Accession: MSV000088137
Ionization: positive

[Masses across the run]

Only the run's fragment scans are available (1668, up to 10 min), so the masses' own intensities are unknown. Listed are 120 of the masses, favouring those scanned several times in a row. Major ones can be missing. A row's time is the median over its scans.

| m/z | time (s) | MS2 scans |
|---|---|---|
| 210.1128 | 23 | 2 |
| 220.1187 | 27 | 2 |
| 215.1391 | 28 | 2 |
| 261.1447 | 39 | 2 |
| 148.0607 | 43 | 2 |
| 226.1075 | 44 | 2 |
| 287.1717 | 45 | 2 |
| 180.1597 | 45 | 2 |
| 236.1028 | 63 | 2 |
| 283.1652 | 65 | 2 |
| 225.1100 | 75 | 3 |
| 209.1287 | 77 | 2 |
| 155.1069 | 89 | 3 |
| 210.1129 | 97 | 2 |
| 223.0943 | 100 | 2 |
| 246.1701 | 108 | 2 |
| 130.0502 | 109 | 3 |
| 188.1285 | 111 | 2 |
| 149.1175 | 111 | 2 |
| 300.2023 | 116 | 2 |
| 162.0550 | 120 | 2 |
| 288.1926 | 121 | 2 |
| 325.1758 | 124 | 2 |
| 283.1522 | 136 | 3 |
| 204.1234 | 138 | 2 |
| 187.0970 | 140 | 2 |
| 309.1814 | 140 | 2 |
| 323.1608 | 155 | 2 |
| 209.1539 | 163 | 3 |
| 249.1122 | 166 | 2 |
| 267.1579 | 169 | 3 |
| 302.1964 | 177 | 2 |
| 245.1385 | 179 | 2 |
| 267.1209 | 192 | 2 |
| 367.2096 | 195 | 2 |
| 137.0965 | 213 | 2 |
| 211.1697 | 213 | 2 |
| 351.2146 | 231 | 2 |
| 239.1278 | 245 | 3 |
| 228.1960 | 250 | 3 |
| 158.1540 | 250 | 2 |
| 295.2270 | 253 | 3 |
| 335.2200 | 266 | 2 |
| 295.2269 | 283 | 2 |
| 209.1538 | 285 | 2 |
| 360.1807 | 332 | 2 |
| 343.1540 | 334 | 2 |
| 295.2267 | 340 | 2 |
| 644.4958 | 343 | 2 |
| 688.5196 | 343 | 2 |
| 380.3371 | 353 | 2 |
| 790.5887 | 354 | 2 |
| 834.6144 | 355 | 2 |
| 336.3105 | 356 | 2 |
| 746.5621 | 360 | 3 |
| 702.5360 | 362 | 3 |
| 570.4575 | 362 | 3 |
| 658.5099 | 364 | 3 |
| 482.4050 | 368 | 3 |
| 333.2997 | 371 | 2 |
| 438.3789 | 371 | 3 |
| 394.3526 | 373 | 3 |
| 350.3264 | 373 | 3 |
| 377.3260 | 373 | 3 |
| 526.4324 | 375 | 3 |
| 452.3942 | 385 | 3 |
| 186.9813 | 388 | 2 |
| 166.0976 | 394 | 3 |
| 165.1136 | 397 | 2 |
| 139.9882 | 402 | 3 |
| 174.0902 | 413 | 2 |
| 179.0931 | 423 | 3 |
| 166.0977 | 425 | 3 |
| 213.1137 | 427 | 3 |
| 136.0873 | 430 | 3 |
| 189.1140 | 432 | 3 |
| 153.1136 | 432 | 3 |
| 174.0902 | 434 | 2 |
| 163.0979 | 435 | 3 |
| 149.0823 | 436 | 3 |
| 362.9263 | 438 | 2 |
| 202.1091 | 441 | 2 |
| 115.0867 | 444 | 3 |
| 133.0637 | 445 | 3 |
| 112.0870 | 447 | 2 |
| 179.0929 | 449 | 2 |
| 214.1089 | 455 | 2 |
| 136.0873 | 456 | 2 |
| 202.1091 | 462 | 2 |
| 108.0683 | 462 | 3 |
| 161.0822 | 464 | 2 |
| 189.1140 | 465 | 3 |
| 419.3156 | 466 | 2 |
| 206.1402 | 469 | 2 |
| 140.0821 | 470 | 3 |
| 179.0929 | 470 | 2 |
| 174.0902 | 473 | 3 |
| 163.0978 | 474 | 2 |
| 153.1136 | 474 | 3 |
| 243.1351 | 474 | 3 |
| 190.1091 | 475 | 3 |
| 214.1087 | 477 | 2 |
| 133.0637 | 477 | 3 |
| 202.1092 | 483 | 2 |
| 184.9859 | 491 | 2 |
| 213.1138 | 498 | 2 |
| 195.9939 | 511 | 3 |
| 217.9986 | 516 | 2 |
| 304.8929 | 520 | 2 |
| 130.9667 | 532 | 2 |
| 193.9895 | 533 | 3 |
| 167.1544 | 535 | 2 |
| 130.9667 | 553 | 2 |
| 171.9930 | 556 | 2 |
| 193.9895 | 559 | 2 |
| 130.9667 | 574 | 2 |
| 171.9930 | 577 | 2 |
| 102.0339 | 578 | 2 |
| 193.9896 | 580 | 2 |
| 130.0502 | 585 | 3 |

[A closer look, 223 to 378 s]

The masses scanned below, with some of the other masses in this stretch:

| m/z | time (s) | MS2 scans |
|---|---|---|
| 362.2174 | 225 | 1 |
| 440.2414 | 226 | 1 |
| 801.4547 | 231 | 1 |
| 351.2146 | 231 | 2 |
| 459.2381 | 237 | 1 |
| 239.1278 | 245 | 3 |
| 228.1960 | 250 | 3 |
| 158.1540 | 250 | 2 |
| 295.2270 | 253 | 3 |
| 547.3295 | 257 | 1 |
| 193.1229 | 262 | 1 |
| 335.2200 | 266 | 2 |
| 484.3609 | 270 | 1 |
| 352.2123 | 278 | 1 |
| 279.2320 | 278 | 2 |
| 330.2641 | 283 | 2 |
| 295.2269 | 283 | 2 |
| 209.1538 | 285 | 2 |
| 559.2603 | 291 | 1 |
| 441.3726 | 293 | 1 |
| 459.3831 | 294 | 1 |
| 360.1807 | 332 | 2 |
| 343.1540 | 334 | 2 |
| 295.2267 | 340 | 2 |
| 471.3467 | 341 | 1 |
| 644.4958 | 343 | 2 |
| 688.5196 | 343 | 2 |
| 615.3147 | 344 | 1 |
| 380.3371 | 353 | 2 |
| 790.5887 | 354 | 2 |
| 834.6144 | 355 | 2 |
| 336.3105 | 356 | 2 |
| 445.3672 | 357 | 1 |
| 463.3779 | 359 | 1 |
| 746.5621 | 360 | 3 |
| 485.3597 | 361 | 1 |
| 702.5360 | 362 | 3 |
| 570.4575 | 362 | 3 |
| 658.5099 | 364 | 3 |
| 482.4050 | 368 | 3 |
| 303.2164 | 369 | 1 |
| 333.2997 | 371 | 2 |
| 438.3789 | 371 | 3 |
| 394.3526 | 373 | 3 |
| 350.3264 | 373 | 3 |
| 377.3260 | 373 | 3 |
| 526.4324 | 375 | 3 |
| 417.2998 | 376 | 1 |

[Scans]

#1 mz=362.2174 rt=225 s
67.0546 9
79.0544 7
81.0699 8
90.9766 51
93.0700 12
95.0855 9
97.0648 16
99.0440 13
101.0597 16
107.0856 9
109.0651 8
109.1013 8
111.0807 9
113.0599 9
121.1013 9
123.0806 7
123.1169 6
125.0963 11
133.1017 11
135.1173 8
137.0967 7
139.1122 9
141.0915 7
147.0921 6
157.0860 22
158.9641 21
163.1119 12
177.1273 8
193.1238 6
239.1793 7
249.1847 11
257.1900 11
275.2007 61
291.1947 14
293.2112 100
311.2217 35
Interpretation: Composition C17H32NO7+; not identified further. A better scan would help confirm this. Some main peaks are unassigned, so the spectrum may be mixed.

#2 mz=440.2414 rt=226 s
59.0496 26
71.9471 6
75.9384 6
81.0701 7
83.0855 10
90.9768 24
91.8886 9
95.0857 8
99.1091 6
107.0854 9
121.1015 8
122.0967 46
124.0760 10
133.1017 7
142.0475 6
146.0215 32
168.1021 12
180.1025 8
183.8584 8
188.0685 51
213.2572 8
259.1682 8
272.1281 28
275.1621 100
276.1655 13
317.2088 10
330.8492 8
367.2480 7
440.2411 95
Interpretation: Small ions: 133.1017 C10H13+, 124.0760 C7H10NO+, 122.0967 C8H12N+, 121.1015 C9H13+, 107.0854 C8H11+, 95.0857 C7H11+, 83.0855 C6H11+, 81.0701 C6H9+, 59.0496 C3H7O+.

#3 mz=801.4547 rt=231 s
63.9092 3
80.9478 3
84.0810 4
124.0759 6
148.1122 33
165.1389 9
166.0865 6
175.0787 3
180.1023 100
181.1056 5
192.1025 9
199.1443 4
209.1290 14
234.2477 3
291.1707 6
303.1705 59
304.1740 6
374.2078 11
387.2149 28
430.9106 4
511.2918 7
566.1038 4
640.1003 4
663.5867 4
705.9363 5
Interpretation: Small ions: 166.0865 C9H12NO2+, 165.1389 C10H17N2+, 148.1122 C10H14N+, 124.0759 C7H10NO+.

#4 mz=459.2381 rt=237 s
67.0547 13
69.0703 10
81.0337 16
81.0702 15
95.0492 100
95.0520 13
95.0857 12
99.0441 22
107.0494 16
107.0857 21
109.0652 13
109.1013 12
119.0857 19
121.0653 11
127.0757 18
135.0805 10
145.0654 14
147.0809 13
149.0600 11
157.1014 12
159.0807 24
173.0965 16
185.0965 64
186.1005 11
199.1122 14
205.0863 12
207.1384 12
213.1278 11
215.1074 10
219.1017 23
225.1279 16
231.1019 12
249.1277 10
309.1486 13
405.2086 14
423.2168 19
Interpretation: Ion C26H35O7+, likely [M+H]+ of C26H34O7; structure open. (p = 0.86).
Peak formulas, by exact mass:
- m/z 67.0547 C5H7+
- m/z 69.0703 C5H9+
- m/z 81.0337 C5H5O+
- m/z 81.0702 C6H9+
- m/z 95.0492 C6H7O+
- m/z 95.0857 C7H11+
- m/z 99.0441 C5H7O2+
- m/z 107.0494 C7H7O+
- m/z 107.0857 C8H11+
- m/z 109.0652 C7H9O+
- m/z 109.1013 C8H13+
- m/z 119.0857 C9H11+
- m/z 121.0653 C8H9O+
- m/z 127.0757 C7H11O2+
- m/z 135.0805 C9H11O+
- m/z 145.0654 C10H9O+
- m/z 147.0809 C10H11O+
- m/z 149.0600 C9H9O2+
- m/z 157.1014 C12H13+
- m/z 159.0807 C11H11O+
- m/z 173.0965 C12H13O+
- m/z 185.0965 C13H13O+
- m/z 199.1122 C14H15O+
- m/z 205.0863 C12H13O3+
- m/z 207.1384 C13H19O2+
- m/z 213.1278 C15H17O+
- m/z 215.1074 C14H15O2+
- m/z 219.1017 C13H15O3+
- m/z 225.1279 C16H17O+
- m/z 231.1019 C14H15O3+
- m/z 249.1277 C18H17O+
- m/z 309.1486 C20H21O3+
- m/z 423.2168 C26H31O5+

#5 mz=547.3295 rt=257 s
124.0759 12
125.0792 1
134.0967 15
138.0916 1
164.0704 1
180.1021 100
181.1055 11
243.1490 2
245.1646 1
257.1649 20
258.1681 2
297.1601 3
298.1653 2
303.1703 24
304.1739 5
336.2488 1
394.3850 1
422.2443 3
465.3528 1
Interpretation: Ion formula probably C32H43N4O4+. (p = 0.58).
Peak formulas, by exact mass:
- m/z 124.0759 C7H10NO+
- m/z 134.0967 C9H12N+
- m/z 180.1021 C10H14NO2+
- m/z 257.1649 C16H21N2O+
- m/z 303.1703 C17H23N2O3+

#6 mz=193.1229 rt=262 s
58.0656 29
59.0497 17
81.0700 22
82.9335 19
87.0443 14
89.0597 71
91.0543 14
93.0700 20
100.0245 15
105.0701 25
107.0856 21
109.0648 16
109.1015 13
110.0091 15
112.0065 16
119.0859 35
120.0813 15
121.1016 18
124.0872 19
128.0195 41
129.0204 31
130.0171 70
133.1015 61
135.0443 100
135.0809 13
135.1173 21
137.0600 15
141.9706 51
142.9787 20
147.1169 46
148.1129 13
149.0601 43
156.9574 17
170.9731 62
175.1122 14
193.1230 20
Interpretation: Neutral losses: H2O to 175.1122, CH2O2 to 147.1169, C4H8 to 137.0600, C2H4O2 to 133.1015. Small ions: 147.1169 C11H15+, 137.0600 C8H9O2+, 135.1173 C10H15+, 135.0809 C9H11O+, 133.1015 C10H13+, 124.0872 C6H10N3+, 121.1016 C9H13+, 120.0813 C8H10N+, 119.0859 C9H11+, 109.1015 C8H13+, 109.0648 C7H9O+, 107.0856 C8H11+, 105.0701 C8H9+, 93.0700 C7H9+, 91.0543 C7H7+, 89.0597 C4H9O2+, 87.0443 C4H7O2+, 81.0700 C6H9+, 59.0497 C3H7O+, 58.0656 C3H8N+. Commonly read as 89.0597 (polyethylene glycol unit), though other structures fit.

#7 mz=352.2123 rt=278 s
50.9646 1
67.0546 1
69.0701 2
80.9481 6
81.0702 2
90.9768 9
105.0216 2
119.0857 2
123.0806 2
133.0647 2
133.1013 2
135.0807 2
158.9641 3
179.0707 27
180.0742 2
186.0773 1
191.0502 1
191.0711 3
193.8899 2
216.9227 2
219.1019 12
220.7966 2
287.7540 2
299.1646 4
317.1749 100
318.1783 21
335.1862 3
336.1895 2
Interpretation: Ion C19H30NO5+, likely [M+NH4]+ of C19H26O5; structure open. (p = 0.97).
Peak formulas, by exact mass:
- m/z 179.0707 C10H11O3+
- m/z 219.1019 C13H15O3+
- m/z 299.1646 C19H23O3+
- m/z 317.1749 C19H25O4+

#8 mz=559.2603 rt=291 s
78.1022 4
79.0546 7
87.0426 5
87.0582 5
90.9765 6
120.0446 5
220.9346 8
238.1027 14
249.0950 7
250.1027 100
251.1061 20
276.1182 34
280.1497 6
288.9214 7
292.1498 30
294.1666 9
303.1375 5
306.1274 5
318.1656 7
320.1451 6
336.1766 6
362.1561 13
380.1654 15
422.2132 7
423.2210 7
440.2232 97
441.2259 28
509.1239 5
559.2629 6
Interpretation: Ion C33H36FN2O5+, likely [M+H]+ of C33H35FN2O5; structure open. (p = 0.98).
Peak formulas, by exact mass:
- m/z 120.0446 C7H6NO+
- m/z 238.1027 C16H13FN+
- m/z 250.1027 C17H13FN+
- m/z 276.1182 C19H15FN+
- m/z 280.1497 C19H19FN+
- m/z 292.1498 C20H19FN+
- m/z 294.1666 C20H21FN+
- m/z 303.1375 C21H19O2+
- m/z 306.1274 C23H16N+
- m/z 318.1656 C22H21FN+
- m/z 320.1451 C21H19FNO+
- m/z 336.1766 C22H23FNO+
- m/z 362.1561 C23H21FNO2+
- m/z 559.2629 C33H36FN2O5+ (precursor)

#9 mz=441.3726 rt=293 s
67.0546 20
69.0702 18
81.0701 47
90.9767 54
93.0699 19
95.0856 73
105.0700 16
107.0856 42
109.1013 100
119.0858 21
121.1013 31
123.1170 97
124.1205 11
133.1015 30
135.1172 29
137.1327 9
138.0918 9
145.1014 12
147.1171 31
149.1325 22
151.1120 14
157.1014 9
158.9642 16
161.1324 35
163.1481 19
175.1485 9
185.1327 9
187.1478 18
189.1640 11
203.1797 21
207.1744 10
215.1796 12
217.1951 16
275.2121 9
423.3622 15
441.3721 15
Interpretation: Ion C30H49O2+, likely [M+H]+ of C30H48O2; structure open. (p = 0.81). Likely class: Prenol lipids.
Possible structures for C30H48O2 [M+H]+ (probability):
- allobetulone, CC1(C)CCC23CCC4(C)C(CCC5C6(C)CCC(=O)C(C)(C)C6CCC54C)C2C1OC3: 8%
- Canophyllal, CC1C(=O)CCC2C1(C)CCC1C2(C)CCC2(C)C3CC(C)(C)CCC3(C=O)CCC12C: 6%
- other: 86%
Peak formulas, by exact mass:
- m/z 67.0546 C5H7+
- m/z 69.0702 C5H9+
- m/z 81.0701 C6H9+
- m/z 93.0699 C7H9+
- m/z 95.0856 C7H11+
- m/z 105.0700 C8H9+
- m/z 107.0856 C8H11+
- m/z 109.1013 C8H13+
- m/z 119.0858 C9H11+
- m/z 121.1013 C9H13+
- m/z 123.1170 C9H15+
- m/z 133.1015 C10H13+
- m/z 135.1172 C10H15+
- m/z 137.1327 C10H17+
- m/z 145.1014 C11H13+
- m/z 147.1171 C11H15+
- m/z 149.1325 C11H17+
- m/z 151.1120 C10H15O+
- m/z 157.1014 C12H13+
- m/z 161.1324 C12H17+
- m/z 163.1481 C12H19+
- m/z 175.1485 C13H19+
- m/z 185.1327 C14H17+
- m/z 187.1478 C14H19+
- m/z 189.1640 C14H21+
- m/z 203.1797 C15H23+
- m/z 207.1744 C14H23O+
- m/z 215.1796 C16H23+
- m/z 217.1951 C16H25+
- m/z 423.3622 C30H47O+
- m/z 441.3721 C30H49O2+ (precursor)

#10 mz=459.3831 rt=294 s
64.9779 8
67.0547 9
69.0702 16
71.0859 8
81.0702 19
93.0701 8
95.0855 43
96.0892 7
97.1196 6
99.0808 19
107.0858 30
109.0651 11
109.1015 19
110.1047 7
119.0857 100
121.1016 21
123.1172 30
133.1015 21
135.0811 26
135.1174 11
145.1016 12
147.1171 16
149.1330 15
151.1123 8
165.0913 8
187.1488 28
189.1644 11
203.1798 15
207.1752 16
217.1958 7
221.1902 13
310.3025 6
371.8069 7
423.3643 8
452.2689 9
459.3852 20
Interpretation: Composition C30H51O3+; not identified further. (p = 1.00).
Peak formulas, by exact mass:
- m/z 67.0547 C5H7+
- m/z 69.0702 C5H9+
- m/z 71.0859 C5H11+
- m/z 81.0702 C6H9+
- m/z 93.0701 C7H9+
- m/z 95.0855 C7H11+
- m/z 99.0808 C6H11O+
- m/z 107.0858 C8H11+
- m/z 109.0651 C7H9O+
- m/z 109.1015 C8H13+
- m/z 119.0857 C9H11+
- m/z 121.1016 C9H13+
- m/z 123.1172 C9H15+
- m/z 133.1015 C10H13+
- m/z 135.0811 C9H11O+
- m/z 135.1174 C10H15+
- m/z 145.1016 C11H13+
- m/z 147.1171 C11H15+
- m/z 149.1330 C11H17+
- m/z 151.1123 C10H15O+
- m/z 165.0913 C10H13O2+
- m/z 187.1488 C14H19+
- m/z 189.1644 C14H21+
- m/z 203.1798 C15H23+
- m/z 207.1752 C14H23O+
- m/z 217.1958 C16H25+
- m/z 221.1902 C15H25O+
- m/z 459.3852 C30H51O3+ (precursor)

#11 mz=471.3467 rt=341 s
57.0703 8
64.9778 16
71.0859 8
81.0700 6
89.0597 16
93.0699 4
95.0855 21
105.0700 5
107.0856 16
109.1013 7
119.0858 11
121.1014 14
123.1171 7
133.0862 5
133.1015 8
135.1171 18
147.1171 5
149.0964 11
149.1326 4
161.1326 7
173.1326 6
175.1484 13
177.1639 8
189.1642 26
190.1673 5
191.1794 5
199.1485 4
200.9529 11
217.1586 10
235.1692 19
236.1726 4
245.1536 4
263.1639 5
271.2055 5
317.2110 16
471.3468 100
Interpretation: [M+H]+ of C30H46O4. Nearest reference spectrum enoxolone, CC1(C(=O)O)CCC2(C)CCC3(C)C(=CC(=O)C4C5(C)CCC(O)C(C)(C)C5CCC43C)C2C1; the fit is partial, so an isomer is as likely. The spectrum does not separate it from CC1(C(=O)O)CCC2(C)CCC3(C)C(=C2C1)CC(=O)C1C2(C)CCC(O)C(C)(C)C2CCC13C. Belongs to Lipids and lipid-like molecules / Prenol lipids.
Peak formulas, by exact mass:
- m/z 81.0700 C6H9+
- m/z 93.0699 C7H9+
- m/z 95.0855 C7H11+
- m/z 107.0856 C8H11+
- m/z 109.1013 C8H13+
- m/z 119.0858 C9H11+
- m/z 121.1014 C9H13+
- m/z 123.1171 C9H15+
- m/z 133.1015 C10H13+
- m/z 135.1171 C10H15+
- m/z 147.1171 C11H15+
- m/z 149.0964 C10H13O+
- m/z 161.1326 C12H17+
- m/z 173.1326 C13H17+
- m/z 175.1484 C13H19+
- m/z 177.1639 C13H21+
- m/z 189.1642 C14H21+
- m/z 199.1485 C15H19+
- m/z 217.1586 C15H21O+
- m/z 235.1692 C15H23O2+
- m/z 271.2055 C19H27O+
- m/z 317.2110 C20H29O3+
- m/z 471.3468 C30H47O4+ (precursor)

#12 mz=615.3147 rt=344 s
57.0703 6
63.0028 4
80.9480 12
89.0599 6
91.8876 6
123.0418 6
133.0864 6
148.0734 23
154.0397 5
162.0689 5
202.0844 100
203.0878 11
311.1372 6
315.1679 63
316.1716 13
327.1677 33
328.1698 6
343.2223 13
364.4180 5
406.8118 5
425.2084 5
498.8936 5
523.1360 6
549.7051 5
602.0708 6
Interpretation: Ion C33H44N4NaO6+, likely [M+Na]+ of C33H44N4O6; structure open. (p = 0.94).
Possible structures for C33H44N4O6 [M+Na]+ (probability):
- C=CC1=C(C)C(Cc2[nH]c(CC3=C(CCC(=O)O)C(C)C(=CC4NC(=O)C(C)C4CC)N3)c(CCC(=O)O)c2C)NC1=O: 14%
- other: 86%
Peak formulas, by exact mass:
- m/z 57.0703 C4H9+
- m/z 123.0418 C5H8NaO2+
- m/z 148.0734 C7H11NNaO+
- m/z 202.0844 C10H13NNaO2+
- m/z 311.1372 C16H20N2NaO3+
- m/z 315.1679 C16H24N2NaO3+
- m/z 343.2223 C17H31N2O5+

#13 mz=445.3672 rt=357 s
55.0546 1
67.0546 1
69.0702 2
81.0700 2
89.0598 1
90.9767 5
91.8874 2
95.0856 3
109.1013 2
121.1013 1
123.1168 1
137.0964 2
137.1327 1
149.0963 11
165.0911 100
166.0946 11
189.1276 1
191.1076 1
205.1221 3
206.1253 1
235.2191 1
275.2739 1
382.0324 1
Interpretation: Ion C29H49O3+, likely [M+H]+ of C29H48O3; structure open. (p = 0.90).
Possible structures for C29H48O3 [M+H]+ (probability):
- Cc1c(C)c2c(c(C)c1O)CCC(C)(CCCC(C)CCCC(C)CCCC(C)C=O)O2 (in silico): 9%
- Cc1c(C)c2c(c(C)c1O)CCC(C)(CCCC(C)CCCC(C)CCCC1(C)CO1)O2 (in silico): 4%
- Cc1c(C)c2c(c(C)c1O)CC(=O)C(C)(CCCC(C)CCCC(C)CCCC(C)C)O2: 3%
- other: 84%
Peak formulas, by exact mass:
- m/z 149.0963 C10H13O+
- m/z 165.0911 C10H13O2+

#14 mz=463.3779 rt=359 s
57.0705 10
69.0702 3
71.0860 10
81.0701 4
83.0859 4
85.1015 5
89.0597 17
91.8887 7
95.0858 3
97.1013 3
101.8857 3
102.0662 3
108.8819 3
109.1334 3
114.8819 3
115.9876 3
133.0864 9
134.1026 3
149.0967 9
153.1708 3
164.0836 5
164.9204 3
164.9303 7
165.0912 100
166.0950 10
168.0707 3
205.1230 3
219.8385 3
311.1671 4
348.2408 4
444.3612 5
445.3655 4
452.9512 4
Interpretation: Ion C29H51O4+, likely [M+H]+ of C29H50O4; structure open. (p = 0.88). Likely class: Prenol lipids.
Peak formulas, by exact mass:
- m/z 57.0705 C4H9+
- m/z 71.0860 C5H11+
- m/z 83.0859 C6H11+
- m/z 85.1015 C6H13+
- m/z 149.0967 C10H13O+
- m/z 165.0912 C10H13O2+

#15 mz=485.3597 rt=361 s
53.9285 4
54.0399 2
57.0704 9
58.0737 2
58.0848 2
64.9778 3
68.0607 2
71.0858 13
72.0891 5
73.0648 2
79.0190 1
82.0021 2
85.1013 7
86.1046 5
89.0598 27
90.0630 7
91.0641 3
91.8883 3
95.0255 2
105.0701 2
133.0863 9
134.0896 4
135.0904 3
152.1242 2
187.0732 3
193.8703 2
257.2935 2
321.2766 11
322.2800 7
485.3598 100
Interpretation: Elutes with scan 14, and the two masses fit one molecule, C29H50O4, as [M+H]+ there and [M+Na]+ here. That would make the ion C29H50NaO4+.
Peak formulas, by exact mass:
- m/z 57.0704 C4H9+
- m/z 71.0858 C5H11+
- m/z 73.0648 C4H9O+
- m/z 85.1013 C6H13+
- m/z 105.0701 C8H9+
- m/z 187.0732 C10H12NaO2+
- m/z 321.2766 C19H38NaO2+
- m/z 485.3598 C29H50NaO4+ (precursor)

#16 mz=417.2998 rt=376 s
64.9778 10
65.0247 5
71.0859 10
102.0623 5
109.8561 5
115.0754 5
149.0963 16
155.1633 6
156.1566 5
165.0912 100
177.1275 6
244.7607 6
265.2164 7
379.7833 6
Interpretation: Ion C26H41O4+, likely [M+H]+ of C26H40O4; structure open. (p = 0.80).
Possible structures for C26H40O4 [M+H]+ (probability):
- Cc1c(C)c2c(c(C)c1OCC(=O)O)CCC(C)(C=CCC(C)CCCC(C)C)O2: 7%
- CC(=CCCCCC(C)C(=O)O)CCCC1(C)CCc2c(C)c(O)c(C)c(C)c2O1: 5%
- CCCCCCCC=CC1(C)CCc2c(C)c(OCCCC(=O)O)c(C)c(C)c2O1: 4%
- CC(=CCCC(C)CCCC1(C)CCc2c(C)c(O)c(C)c(C)c2O1)CCC(=O)O (in silico): 3%
- other: 81%
Peak formulas, by exact mass:
- m/z 71.0859 C5H11+
- m/z 115.0754 C6H11O2+
- m/z 149.0963 C10H13O+
- m/z 165.0912 C10H13O2+
- m/z 177.1275 C12H17O+
- m/z 265.2164 C17H29O2+

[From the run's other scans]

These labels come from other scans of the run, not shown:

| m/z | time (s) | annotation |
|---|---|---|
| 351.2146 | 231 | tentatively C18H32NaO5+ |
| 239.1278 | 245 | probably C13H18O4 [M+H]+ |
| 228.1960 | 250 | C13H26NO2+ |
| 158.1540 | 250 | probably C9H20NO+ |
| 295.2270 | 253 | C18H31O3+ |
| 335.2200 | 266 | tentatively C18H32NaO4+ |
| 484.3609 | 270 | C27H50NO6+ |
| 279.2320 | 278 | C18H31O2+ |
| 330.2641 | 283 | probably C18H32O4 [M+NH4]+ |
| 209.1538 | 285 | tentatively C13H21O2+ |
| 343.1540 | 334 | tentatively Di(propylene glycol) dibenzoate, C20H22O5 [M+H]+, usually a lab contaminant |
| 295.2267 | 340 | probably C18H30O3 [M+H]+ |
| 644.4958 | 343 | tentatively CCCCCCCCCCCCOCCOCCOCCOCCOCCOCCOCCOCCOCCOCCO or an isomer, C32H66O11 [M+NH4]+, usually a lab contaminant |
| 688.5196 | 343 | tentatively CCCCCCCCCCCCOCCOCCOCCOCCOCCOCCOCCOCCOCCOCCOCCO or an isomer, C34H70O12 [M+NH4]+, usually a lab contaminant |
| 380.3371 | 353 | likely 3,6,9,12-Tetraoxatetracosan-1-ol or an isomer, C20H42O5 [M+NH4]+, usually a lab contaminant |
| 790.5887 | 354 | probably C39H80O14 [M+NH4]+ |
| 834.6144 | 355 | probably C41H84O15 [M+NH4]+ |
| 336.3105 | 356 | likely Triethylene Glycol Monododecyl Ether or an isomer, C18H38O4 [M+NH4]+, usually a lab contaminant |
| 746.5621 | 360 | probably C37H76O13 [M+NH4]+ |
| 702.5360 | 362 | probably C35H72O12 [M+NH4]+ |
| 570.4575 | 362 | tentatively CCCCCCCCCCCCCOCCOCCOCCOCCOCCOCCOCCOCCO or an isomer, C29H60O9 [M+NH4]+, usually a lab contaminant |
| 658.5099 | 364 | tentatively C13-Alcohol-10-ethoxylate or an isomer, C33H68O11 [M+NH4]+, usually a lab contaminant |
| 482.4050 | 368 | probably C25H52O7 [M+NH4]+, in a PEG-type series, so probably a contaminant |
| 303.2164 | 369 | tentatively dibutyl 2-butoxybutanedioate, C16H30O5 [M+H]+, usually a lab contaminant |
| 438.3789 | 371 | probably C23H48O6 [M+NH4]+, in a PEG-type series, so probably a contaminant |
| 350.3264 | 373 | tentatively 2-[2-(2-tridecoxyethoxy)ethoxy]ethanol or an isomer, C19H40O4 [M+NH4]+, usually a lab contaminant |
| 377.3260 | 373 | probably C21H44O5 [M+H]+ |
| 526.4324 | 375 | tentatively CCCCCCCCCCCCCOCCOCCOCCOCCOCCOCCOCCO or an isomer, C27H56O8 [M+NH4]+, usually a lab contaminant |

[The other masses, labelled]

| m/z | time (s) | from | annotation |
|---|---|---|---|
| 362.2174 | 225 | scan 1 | probably C17H32NO7+ (the spectrum may be mixed) |
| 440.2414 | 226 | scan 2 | unknown |
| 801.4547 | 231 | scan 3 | unknown |
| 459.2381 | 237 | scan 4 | probably C26H34O7 [M+H]+ |
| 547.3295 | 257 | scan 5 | tentatively C32H43N4O4+ |
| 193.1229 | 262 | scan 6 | unknown |
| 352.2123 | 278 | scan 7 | probably C19H26O5 [M+NH4]+ |
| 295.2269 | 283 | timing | probably [M+H-H2O]+ of the molecule that gives 330.2641 (C18H32O4) |
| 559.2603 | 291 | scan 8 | probably C33H35FN2O5 [M+H]+ |
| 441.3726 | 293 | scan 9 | probably C30H48O2 [M+H]+ |
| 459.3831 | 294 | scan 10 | C30H51O3+ |
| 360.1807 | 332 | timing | probably [M+NH4]+ of the molecule that gives 343.1540 (tentatively Di(propylene glycol) dibenzoate), usually a lab contaminant |
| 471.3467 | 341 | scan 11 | tentatively enoxolone or an isomer, C30H46O4 [M+H]+ |
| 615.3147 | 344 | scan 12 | probably C33H44N4O6 [M+Na]+ |
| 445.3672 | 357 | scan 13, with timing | probably [M+H-H2O]+ of the molecule that gives 463.3779 (C29H50O4) |
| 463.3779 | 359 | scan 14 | probably C29H50O4 [M+H]+ |
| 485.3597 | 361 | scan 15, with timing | probably [M+Na]+ of the molecule that gives 463.3779 (C29H50O4) |
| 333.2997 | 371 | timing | probably [M+H]+ of the molecule that gives 350.3264 (tentatively 2-[2-(2-tridecoxyethoxy)ethoxy]ethanol or an isomer), usually a lab contaminant |
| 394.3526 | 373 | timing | probably [M+NH4]+ of the molecule that gives 377.3260 (C21H44O5) |
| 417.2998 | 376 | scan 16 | probably C26H40O4 [M+H]+ |

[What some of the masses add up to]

- At 283 s, 2 masses probably come from one molecule, C18H32O4: 330.2641 [M+NH4]+ and 295.2269 [M+H-H2O]+.
- At 334 s, 2 masses probably come from one molecule, tentatively Di(propylene glycol) dibenzoate (C20H22O5), usually a lab contaminant: 343.1540 [M+H]+ and 360.1807 [M+NH4]+.
- At 359 s, 3 masses probably come from one molecule, C29H50O4: 463.3779 [M+H]+, 485.3597 [M+Na]+ and 445.3672 [M+H-H2O]+.
- At 373 s, 2 masses probably come from one molecule, tentatively 2-[2-(2-tridecoxyethoxy)ethoxy]ethanol or an isomer (C19H40O4), usually a lab contaminant: 350.3264 [M+NH4]+ and 333.2997 [M+H]+.
- At 373 s, 2 masses probably come from one molecule, C21H44O5: 377.3260 [M+H]+ and 394.3526 [M+NH4]+.